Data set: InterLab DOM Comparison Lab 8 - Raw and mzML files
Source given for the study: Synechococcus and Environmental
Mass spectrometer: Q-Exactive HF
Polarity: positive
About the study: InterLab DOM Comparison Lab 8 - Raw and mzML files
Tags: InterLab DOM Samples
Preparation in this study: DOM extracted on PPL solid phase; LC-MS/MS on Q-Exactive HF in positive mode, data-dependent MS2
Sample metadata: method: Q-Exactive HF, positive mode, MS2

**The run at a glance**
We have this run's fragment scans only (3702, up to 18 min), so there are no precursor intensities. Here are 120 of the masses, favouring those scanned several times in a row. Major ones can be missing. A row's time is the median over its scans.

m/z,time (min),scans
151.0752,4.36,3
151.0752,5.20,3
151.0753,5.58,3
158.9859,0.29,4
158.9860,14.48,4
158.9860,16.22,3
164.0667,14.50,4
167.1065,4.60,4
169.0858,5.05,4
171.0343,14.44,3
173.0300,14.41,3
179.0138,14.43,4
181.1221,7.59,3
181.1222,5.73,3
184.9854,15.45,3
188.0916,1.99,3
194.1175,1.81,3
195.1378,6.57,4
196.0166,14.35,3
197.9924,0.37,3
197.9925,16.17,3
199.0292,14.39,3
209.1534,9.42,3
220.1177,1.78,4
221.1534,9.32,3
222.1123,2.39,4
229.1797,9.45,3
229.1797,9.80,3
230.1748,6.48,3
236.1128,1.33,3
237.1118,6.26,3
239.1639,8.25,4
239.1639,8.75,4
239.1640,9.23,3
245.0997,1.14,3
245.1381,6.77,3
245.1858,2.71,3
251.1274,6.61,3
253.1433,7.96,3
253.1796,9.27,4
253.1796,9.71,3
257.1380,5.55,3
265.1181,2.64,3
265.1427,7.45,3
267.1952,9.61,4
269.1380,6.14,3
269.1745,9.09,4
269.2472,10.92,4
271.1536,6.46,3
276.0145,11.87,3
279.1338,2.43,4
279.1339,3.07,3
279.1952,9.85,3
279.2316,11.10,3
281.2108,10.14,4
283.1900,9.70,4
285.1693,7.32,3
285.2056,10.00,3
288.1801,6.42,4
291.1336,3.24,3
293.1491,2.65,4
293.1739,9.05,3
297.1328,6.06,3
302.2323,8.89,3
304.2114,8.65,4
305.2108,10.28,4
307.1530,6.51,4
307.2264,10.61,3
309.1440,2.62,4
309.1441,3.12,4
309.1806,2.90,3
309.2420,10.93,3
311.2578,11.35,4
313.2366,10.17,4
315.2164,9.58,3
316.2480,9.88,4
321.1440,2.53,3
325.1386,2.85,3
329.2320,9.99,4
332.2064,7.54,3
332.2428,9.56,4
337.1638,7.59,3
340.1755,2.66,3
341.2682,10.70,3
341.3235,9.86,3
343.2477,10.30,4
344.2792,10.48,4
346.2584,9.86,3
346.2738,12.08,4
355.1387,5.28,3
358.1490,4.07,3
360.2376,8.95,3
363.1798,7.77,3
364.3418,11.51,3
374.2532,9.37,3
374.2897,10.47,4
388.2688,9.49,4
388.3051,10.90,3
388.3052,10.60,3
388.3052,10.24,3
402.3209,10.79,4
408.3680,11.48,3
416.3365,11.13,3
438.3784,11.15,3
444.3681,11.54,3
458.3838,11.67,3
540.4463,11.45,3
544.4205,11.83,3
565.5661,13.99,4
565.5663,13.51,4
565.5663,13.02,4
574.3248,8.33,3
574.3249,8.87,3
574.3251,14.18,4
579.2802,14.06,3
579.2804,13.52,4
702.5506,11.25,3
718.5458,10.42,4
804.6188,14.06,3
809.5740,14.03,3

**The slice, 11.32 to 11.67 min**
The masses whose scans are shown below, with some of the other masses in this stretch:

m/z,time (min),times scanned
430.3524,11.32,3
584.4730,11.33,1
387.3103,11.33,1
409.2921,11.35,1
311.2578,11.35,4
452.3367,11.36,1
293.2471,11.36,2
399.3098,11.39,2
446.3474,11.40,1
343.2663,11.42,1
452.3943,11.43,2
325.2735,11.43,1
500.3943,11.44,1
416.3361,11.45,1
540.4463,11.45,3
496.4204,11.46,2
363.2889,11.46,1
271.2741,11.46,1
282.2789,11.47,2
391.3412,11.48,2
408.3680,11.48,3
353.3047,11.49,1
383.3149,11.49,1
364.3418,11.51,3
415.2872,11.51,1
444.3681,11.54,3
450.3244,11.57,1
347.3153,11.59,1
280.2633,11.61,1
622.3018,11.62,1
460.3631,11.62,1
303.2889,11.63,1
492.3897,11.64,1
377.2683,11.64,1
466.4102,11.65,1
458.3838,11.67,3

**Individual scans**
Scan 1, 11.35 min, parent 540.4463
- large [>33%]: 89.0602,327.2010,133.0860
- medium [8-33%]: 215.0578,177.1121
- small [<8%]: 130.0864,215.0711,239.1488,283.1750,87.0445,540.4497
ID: Tentatively CCCCCCCCCCCCCCOCCOCCOCCOCCOCCOCCOCCO or a related isomer (C28H58O8, [M+NH4]+).
Fragment ions: 540.4497: C28H62NO8+ precursor; 327.2010: C14H31O8+; 283.1750: C12H27O7+; 239.1488: C10H23O6+

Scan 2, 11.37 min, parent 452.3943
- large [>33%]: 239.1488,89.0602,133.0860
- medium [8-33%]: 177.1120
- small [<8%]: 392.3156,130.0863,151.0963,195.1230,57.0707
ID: [M+NH4]+ of C24H50O6; probably CCCCCCCCCCCCCCOCCOCCOCCOCCOCCO or a near isomer. Class: Organooxygen compounds.
Fragment ions: 239.1488: C10H23O6+; 195.1230: C8H19O5+; 151.0963: C6H15O4+

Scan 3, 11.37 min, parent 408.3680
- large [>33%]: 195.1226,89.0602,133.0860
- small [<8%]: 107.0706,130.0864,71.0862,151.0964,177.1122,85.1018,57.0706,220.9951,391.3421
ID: Tentatively 2-[2-[2-(2-tetradecoxyethoxy)ethoxy]ethoxy]ethanol, CCCCCCCCCCCCCCOCCOCCOCCOCCO or a related isomer (C22H46O5, [M+NH4]+). Class: Organooxygen compounds.
Fragment ions: 195.1226: C8H19O5+; 151.0964: C6H15O4+; 107.0706: C4H11O3+; 85.1018: C6H13+; 71.0862: C5H11+; 57.0706: C4H9+

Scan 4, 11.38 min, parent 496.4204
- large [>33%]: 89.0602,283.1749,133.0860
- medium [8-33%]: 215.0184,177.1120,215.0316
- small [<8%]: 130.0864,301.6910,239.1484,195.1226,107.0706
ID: Ion C26H58NO7+, likely [M+NH4]+ of C26H54O7; structure open.
Fragment ions: 283.1749: C12H27O7+; 239.1484: C10H23O6+

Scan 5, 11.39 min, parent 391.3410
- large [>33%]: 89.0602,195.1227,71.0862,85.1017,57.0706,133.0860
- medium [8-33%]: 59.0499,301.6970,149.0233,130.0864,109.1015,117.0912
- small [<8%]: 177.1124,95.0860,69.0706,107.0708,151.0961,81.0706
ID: Elutes with scan 3, and the two masses fit one molecule, C22H46O5, as [M+NH4]+ there and [M+H]+ here. Tentatively 2-[2-[2-(2-tetradecoxyethoxy)ethoxy]ethoxy]ethanol, CCCCCCCCCCCCCCOCCOCCOCCOCCO or a related isomer (C22H46O5, [M+H]+). Class: Organooxygen compounds.
Fragment ions: 195.1227: C8H19O5+; 151.0961: C6H15O4+; 117.0912: C6H13O2+; 109.1015: C8H13+; 107.0708: C4H11O3+; 95.0860: C7H11+; 85.1017: C6H13+; 81.0706: C6H9+; 71.0862: C5H11+; 69.0706: C5H9+; 59.0499: C3H7O+; 57.0706: C4H9+

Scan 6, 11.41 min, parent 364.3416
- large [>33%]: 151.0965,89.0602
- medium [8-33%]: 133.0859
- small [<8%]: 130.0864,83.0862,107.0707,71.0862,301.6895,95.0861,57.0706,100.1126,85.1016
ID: Tentatively 2-[2-(2-tetradecoxyethoxy)ethoxy]ethanol, CCCCCCCCCCCCCCOCCOCCOCCO or a related isomer (C20H42O4, [M+NH4]+).
Fragment ions: 151.0965: C6H15O4+; 107.0707: C4H11O3+; 95.0861: C7H11+; 83.0862: C6H11+; 71.0862: C5H11+; 57.0706: C4H9+

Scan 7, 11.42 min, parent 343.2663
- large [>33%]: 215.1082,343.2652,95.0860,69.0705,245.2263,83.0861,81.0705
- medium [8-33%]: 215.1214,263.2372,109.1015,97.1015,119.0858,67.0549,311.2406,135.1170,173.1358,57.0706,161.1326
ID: Ion formula probably C20H39O2S+.
Fragment ions: 343.2652: C20H39O2S+ precursor; 311.2406: C19H35OS+ (CH4O lost); 263.2372: C18H31O+; 245.2263: C18H29+; 173.1358: C10H21S+; 161.1326: C12H17+; 135.1170: C10H15+; 119.0858: C9H11+; 109.1015: C8H13+; 97.1015: C7H13+; 95.0860: C7H11+; 83.0861: C6H11+; 81.0705: C6H9+; 69.0705: C5H9+; 67.0549: C5H7+; 57.0706: C4H9+

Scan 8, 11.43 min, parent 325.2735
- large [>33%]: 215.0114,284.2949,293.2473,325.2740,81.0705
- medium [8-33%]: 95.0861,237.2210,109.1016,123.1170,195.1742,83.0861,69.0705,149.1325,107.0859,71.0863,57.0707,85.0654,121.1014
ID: The ion is C20H37O3+.
Fragment ions: 325.2740: C20H37O3+ precursor; 293.2473: C19H33O2+ (CH4O lost); 237.2210: C16H29O+ (C4H8O2 lost); 195.1742: C13H23O+; 149.1325: C11H17+; 123.1170: C9H15+; 121.1014: C9H13+; 109.1016: C8H13+; 107.0859: C8H11+; 95.0861: C7H11+; 85.0654: C5H9O+; 83.0861: C6H11+; 81.0705: C6H9+; 71.0863: C5H11+; 69.0705: C5H9+; 57.0707: C4H9+

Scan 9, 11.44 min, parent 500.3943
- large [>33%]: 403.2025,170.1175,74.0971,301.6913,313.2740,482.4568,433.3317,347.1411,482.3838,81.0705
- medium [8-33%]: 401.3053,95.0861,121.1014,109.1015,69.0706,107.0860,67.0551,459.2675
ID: Ion C28H54NO6+, likely [M+H]+ of C28H53NO6; structure open. This scan alone may not settle the call.
Fragment ions: 482.3838: C28H52NO5+ (H2O lost); 433.3317: C27H45O4+; 401.3053: C26H41O3+; 313.2740: C19H37O3+; 170.1175: C9H16NO2+; 121.1014: C9H13+; 109.1015: C8H13+; 107.0860: C8H11+; 95.0861: C7H11+; 81.0705: C6H9+; 74.0971: C4H12N+; 69.0706: C5H9+; 67.0551: C5H7+

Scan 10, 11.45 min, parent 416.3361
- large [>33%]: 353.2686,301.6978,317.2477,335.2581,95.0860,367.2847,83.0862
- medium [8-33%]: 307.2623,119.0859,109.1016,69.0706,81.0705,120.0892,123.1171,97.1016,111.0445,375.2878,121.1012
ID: Ion C23H46NO5+, likely [M+NH4]+ of C23H42O5; structure open.
Fragment ions: 367.2847: C22H39O4+; 353.2686: C21H37O4+; 335.2581: C21H35O3+; 317.2477: C21H33O2+; 123.1171: C9H15+; 121.1012: C9H13+; 119.0859: C9H11+; 111.0445: C6H7O2+; 109.1016: C8H13+; 97.1016: C7H13+; 95.0860: C7H11+; 83.0862: C6H11+; 81.0705: C6H9+; 69.0706: C5H9+

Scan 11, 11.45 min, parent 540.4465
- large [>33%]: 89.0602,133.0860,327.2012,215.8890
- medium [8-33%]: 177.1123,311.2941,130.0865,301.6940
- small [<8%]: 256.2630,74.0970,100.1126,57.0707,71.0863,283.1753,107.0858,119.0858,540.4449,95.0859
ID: Tentatively CCCCCCCCCCCCCCOCCOCCOCCOCCOCCOCCOCCO or a related isomer (C28H58O8, [M+NH4]+). Class: Organooxygen compounds.
Fragment ions: 540.4449: C28H62NO8+ precursor; 327.2012: C14H31O8+; 283.1753: C12H27O7+; 256.2630: C16H34NO+; 119.0858: C9H11+; 107.0858: C8H11+; 95.0859: C7H11+; 71.0863: C5H11+; 57.0707: C4H9+

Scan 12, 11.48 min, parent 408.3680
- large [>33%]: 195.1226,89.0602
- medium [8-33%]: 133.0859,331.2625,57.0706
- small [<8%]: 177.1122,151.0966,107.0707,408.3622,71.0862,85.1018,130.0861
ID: Tentatively 2-[2-[2-(2-tetradecoxyethoxy)ethoxy]ethoxy]ethanol, CCCCCCCCCCCCCCOCCOCCOCCOCCO or a related isomer (C22H46O5, [M+NH4]+). Class: Organooxygen compounds.
Fragment ions: 195.1226: C8H19O5+; 151.0966: C6H15O4+; 107.0707: C4H11O3+; 85.1018: C6H13+; 71.0862: C5H11+; 57.0706: C4H9+

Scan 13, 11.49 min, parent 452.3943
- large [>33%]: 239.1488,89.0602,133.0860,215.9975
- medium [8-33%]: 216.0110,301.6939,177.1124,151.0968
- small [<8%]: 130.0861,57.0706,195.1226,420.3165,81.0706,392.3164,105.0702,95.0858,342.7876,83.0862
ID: [M+NH4]+ of C24H50O6; probably CCCCCCCCCCCCCCOCCOCCOCCOCCOCCO or a near isomer. Class: Organooxygen compounds.
Fragment ions: 239.1488: C10H23O6+; 195.1226: C8H19O5+; 151.0968: C6H15O4+; 81.0706: C6H9+; 57.0706: C4H9+

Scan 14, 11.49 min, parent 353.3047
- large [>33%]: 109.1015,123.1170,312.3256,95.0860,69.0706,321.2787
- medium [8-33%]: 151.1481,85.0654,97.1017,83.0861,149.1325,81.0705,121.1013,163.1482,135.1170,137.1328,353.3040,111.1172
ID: Ion C22H41O3+, likely [M+H]+ of C22H40O3; structure open.
Fragment ions: 353.3040: C22H41O3+ precursor; 321.2787: C21H37O2+ (CH4O lost); 163.1482: C12H19+; 151.1481: C11H19+; 149.1325: C11H17+; 137.1328: C10H17+; 135.1170: C10H15+; 123.1170: C9H15+; 121.1013: C9H13+; 111.1172: C8H15+; 109.1015: C8H13+; 97.1017: C7H13+; 95.0860: C7H11+; 85.0654: C5H9O+; 83.0861: C6H11+; 81.0705: C6H9+; 69.0706: C5H9+

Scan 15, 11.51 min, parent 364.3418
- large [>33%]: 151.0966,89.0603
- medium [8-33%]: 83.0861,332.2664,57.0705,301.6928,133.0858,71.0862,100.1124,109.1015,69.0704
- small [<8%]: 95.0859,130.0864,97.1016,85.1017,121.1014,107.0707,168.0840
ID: Ion C20H46NO4+, likely [M+NH4]+ of C20H42O4; structure open.
Fragment ions: 151.0966: C6H15O4+; 121.1014: C9H13+; 109.1015: C8H13+; 107.0707: C4H11O3+; 97.1016: C7H13+; 95.0859: C7H11+; 85.1017: C6H13+; 83.0861: C6H11+; 71.0862: C5H11+; 69.0704: C5H9+; 57.0705: C4H9+
Possible structures for C20H42O4 [M+NH4]+ (probability): 47% 2-[2-(2-tetradecoxyethoxy)ethoxy]ethanol, CCCCCCCCCCCCCCOCCOCCOCCO; 53% none of these

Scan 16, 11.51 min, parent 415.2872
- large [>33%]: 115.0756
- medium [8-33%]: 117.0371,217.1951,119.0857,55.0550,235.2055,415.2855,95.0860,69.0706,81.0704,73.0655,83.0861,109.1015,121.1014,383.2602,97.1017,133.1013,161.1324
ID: Ion formula probably C23H43O4S+.
Fragment ions: 415.2855: C23H43O4S+ precursor; 235.2055: C16H27O+; 217.1951: C16H25+; 161.1324: C12H17+; 133.1013: C10H13+; 121.1014: C9H13+; 119.0857: C9H11+; 117.0371: C5H9OS+; 115.0756: C6H11O2+; 109.1015: C8H13+; 97.1017: C7H13+; 95.0860: C7H11+; 83.0861: C6H11+; 81.0704: C6H9+; 73.0655: C4H9O+; 69.0706: C5H9+; 55.0550: C4H7+

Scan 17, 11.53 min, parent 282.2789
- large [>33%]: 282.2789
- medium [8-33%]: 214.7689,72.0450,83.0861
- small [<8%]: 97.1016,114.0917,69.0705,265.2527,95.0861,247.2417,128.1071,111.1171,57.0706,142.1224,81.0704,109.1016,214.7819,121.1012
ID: The ion is C18H36NO+. Class: Fatty Acyls.
Fragment ions: 282.2789: C18H36NO+ precursor; 265.2527: C18H33O+ (NH3 lost); 247.2417: C18H31+ (H2O + NH3 lost); 142.1224: C8H16NO+; 128.1071: C7H14NO+; 121.1012: C9H13+; 114.0917: C6H12NO+; 111.1171: C8H15+; 109.1016: C8H13+; 97.1016: C7H13+; 95.0861: C7H11+; 83.0861: C6H11+; 81.0704: C6H9+; 72.0450: C3H6NO+; 69.0705: C5H9+; 57.0706: C4H9+

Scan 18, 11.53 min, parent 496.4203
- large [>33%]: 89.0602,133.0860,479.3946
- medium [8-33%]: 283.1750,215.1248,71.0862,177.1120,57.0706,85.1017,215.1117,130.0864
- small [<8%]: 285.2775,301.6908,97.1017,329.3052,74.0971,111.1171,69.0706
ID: Tentatively 3,6,9,12,15,18-Hexaoxadotriacontan-1-ol, CCCCCCCCCCCCCCOCCOCCOCCOCCOCCOCCO or a related isomer (C26H54O7, [M+NH4]+). Class: Organooxygen compounds.
Fragment ions: 479.3946: C26H55O7+ (NH3 lost); 283.1750: C12H27O7+; 97.1017: C7H13+; 85.1017: C6H13+; 71.0862: C5H11+; 57.0706: C4H9+

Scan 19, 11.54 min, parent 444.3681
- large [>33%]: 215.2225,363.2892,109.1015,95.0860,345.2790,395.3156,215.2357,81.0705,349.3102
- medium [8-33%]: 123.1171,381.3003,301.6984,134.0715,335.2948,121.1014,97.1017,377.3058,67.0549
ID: Ion C25H50NO5+, likely [M+NH4]+ of C25H46O5; structure open.
Fragment ions: 395.3156: C24H43O4+; 381.3003: C23H41O4+; 377.3058: C24H41O3+; 363.2892: C23H39O3+; 349.3102: C23H41O2+; 345.2790: C23H37O2+; 335.2948: C22H39O2+; 123.1171: C9H15+; 121.1014: C9H13+; 109.1015: C8H13+; 97.1017: C7H13+; 95.0860: C7H11+; 81.0705: C6H9+; 67.0549: C5H7+

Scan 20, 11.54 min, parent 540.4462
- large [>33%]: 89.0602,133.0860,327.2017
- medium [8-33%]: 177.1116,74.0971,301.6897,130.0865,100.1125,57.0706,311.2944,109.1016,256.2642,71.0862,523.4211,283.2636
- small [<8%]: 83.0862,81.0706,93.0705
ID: Tentatively CCCCCCCCCCCCCCOCCOCCOCCOCCOCCOCCOCCO or a related isomer (C28H58O8, [M+NH4]+). Class: Organooxygen compounds.
Fragment ions: 523.4211: C28H59O8+ (NH3 lost); 327.2017: C14H31O8+; 283.2636: C18H35O2+; 256.2642: C16H34NO+; 109.1016: C8H13+; 93.0705: C7H9+; 83.0862: C6H11+; 81.0706: C6H9+; 71.0862: C5H11+; 57.0706: C4H9+

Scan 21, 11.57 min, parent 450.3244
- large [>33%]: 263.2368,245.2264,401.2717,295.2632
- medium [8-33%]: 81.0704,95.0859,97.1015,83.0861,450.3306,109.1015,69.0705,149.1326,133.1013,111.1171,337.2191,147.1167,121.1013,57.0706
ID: Ion formula probably C23H48NO5S+.
Fragment ions: 450.3306: C23H48NO5S+ precursor; 401.2717: C22H41O4S+; 295.2632: C19H35O2+; 245.2264: C18H29+; 149.1326: C11H17+; 147.1167: C11H15+; 133.1013: C10H13+; 121.1013: C9H13+; 111.1171: C8H15+; 109.1015: C8H13+; 97.1015: C7H13+; 95.0859: C7H11+; 83.0861: C6H11+; 81.0704: C6H9+; 69.0705: C5H9+; 57.0706: C4H9+

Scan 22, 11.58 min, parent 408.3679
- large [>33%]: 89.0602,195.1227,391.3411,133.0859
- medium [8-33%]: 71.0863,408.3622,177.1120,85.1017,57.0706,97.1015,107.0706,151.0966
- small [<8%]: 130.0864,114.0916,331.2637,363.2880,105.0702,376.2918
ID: Tentatively 2-[2-[2-(2-tetradecoxyethoxy)ethoxy]ethoxy]ethanol, CCCCCCCCCCCCCCOCCOCCOCCOCCO or a related isomer (C22H46O5, [M+NH4]+). Class: Organooxygen compounds.
Fragment ions: 195.1227: C8H19O5+; 151.0966: C6H15O4+; 107.0706: C4H11O3+; 105.0702: C8H9+; 97.1015: C7H13+; 85.1017: C6H13+; 71.0863: C5H11+; 57.0706: C4H9+

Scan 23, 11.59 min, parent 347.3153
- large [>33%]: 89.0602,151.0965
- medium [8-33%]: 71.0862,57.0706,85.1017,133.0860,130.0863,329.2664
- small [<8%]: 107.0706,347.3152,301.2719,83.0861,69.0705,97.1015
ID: Comes out with scan 6, and together they fit one molecule, C20H42O4, as [M+NH4]+ there and [M+H]+ here. Tentatively 2-[2-(2-tetradecoxyethoxy)ethoxy]ethanol, CCCCCCCCCCCCCCOCCOCCOCCO or a related isomer (C20H42O4, [M+H]+). Class: Organooxygen compounds.
Fragment ions: 347.3152: C20H43O4+ precursor; 151.0965: C6H15O4+; 107.0706: C4H11O3+; 85.1017: C6H13+; 83.0861: C6H11+; 71.0862: C5H11+; 57.0706: C4H9+

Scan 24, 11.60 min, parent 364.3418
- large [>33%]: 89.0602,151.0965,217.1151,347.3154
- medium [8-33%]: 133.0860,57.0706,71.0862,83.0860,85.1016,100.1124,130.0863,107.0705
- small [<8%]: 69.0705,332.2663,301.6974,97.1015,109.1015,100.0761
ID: Tentatively 2-[2-(2-tetradecoxyethoxy)ethoxy]ethanol, CCCCCCCCCCCCCCOCCOCCOCCO or a related isomer (C20H42O4, [M+NH4]+). Class: Organooxygen compounds.
Fragment ions: 347.3154: C20H43O4+ (NH3 lost); 151.0965: C6H15O4+; 109.1015: C8H13+; 107.0705: C4H11O3+; 97.1015: C7H13+; 85.1016: C6H13+; 83.0860: C6H11+; 71.0862: C5H11+; 69.0705: C5H9+; 57.0706: C4H9+

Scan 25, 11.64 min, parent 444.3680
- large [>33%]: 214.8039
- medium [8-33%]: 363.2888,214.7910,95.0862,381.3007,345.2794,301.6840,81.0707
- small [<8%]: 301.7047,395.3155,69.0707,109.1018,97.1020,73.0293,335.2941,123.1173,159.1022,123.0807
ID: Ion C25H50NO5+, likely [M+NH4]+ of C25H46O5; structure open.

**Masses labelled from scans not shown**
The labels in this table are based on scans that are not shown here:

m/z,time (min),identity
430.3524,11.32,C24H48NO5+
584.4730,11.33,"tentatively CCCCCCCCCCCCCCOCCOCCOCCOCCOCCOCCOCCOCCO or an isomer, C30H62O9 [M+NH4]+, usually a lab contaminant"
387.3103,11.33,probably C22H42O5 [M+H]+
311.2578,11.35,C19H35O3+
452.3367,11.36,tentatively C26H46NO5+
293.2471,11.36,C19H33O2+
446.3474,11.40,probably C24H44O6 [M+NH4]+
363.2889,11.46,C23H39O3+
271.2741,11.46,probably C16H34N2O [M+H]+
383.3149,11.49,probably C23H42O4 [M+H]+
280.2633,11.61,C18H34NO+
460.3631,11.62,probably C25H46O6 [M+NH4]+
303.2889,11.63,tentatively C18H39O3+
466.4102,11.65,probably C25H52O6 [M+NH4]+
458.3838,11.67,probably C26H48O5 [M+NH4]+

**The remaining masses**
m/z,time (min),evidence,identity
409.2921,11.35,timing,probably [M+Na]+ of the molecule that gives 387.3103 (C22H42O5)
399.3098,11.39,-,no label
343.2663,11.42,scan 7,tentatively C20H39O2S+
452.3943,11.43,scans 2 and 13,"likely CCCCCCCCCCCCCCOCCOCCOCCOCCOCCO or an isomer, C24H50O6 [M+NH4]+, usually a lab contaminant"
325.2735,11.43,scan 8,C20H37O3+
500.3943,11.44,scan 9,probably C28H53NO6 [M+H]+
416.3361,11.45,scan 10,probably C23H42O5 [M+NH4]+
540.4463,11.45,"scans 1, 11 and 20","tentatively CCCCCCCCCCCCCCOCCOCCOCCOCCOCCOCCOCCO or an isomer, C28H58O8 [M+NH4]+, usually a lab contaminant"
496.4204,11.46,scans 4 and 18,"tentatively 3,6,9,12,15,18-Hexaoxadotriacontan-1-ol or an isomer, C26H54O7 [M+NH4]+, usually a lab contaminant"
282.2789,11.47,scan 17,C18H36NO+
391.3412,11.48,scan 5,"tentatively 2-[2-[2-(2-tetradecoxyethoxy)ethoxy]ethoxy]ethanol or an isomer, C22H46O5 [M+H]+, usually a lab contaminant"
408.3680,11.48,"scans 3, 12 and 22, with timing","probably [M+NH4]+ of the molecule that gives 391.3412 (C22H46O5), usually a lab contaminant"
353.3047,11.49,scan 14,probably C22H40O3 [M+H]+
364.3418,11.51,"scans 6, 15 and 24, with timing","probably [M+NH4]+ of the molecule that gives 347.3153 (tentatively 2-[2-(2-tetradecoxyethoxy)ethoxy]ethanol or an isomer), usually a lab contaminant"
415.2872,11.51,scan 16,tentatively C23H43O4S+
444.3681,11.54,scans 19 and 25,probably C25H46O5 [M+NH4]+
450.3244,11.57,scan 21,tentatively C23H48NO5S+
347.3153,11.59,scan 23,"tentatively 2-[2-(2-tetradecoxyethoxy)ethoxy]ethanol or an isomer, C20H42O4 [M+H]+, usually a lab contaminant"
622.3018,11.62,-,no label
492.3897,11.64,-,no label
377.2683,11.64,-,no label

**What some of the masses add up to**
- At 11.33 min, 2 masses probably come from one molecule, C22H42O5: 387.3103 [M+H]+ and 409.2921 [M+Na]+.
- At 11.48 min, 2 masses probably come from one molecule, tentatively 2-[2-[2-(2-tetradecoxyethoxy)ethoxy]ethoxy]ethanol or an isomer (C22H46O5), usually a lab contaminant: 391.3412 [M+H]+ and 408.3680 [M+NH4]+.
- At 11.59 min, 2 masses probably come from one molecule, tentatively 2-[2-(2-tetradecoxyethoxy)ethoxy]ethanol or an isomer (C20H42O4), usually a lab contaminant: 347.3153 [M+H]+ and 364.3418 [M+NH4]+.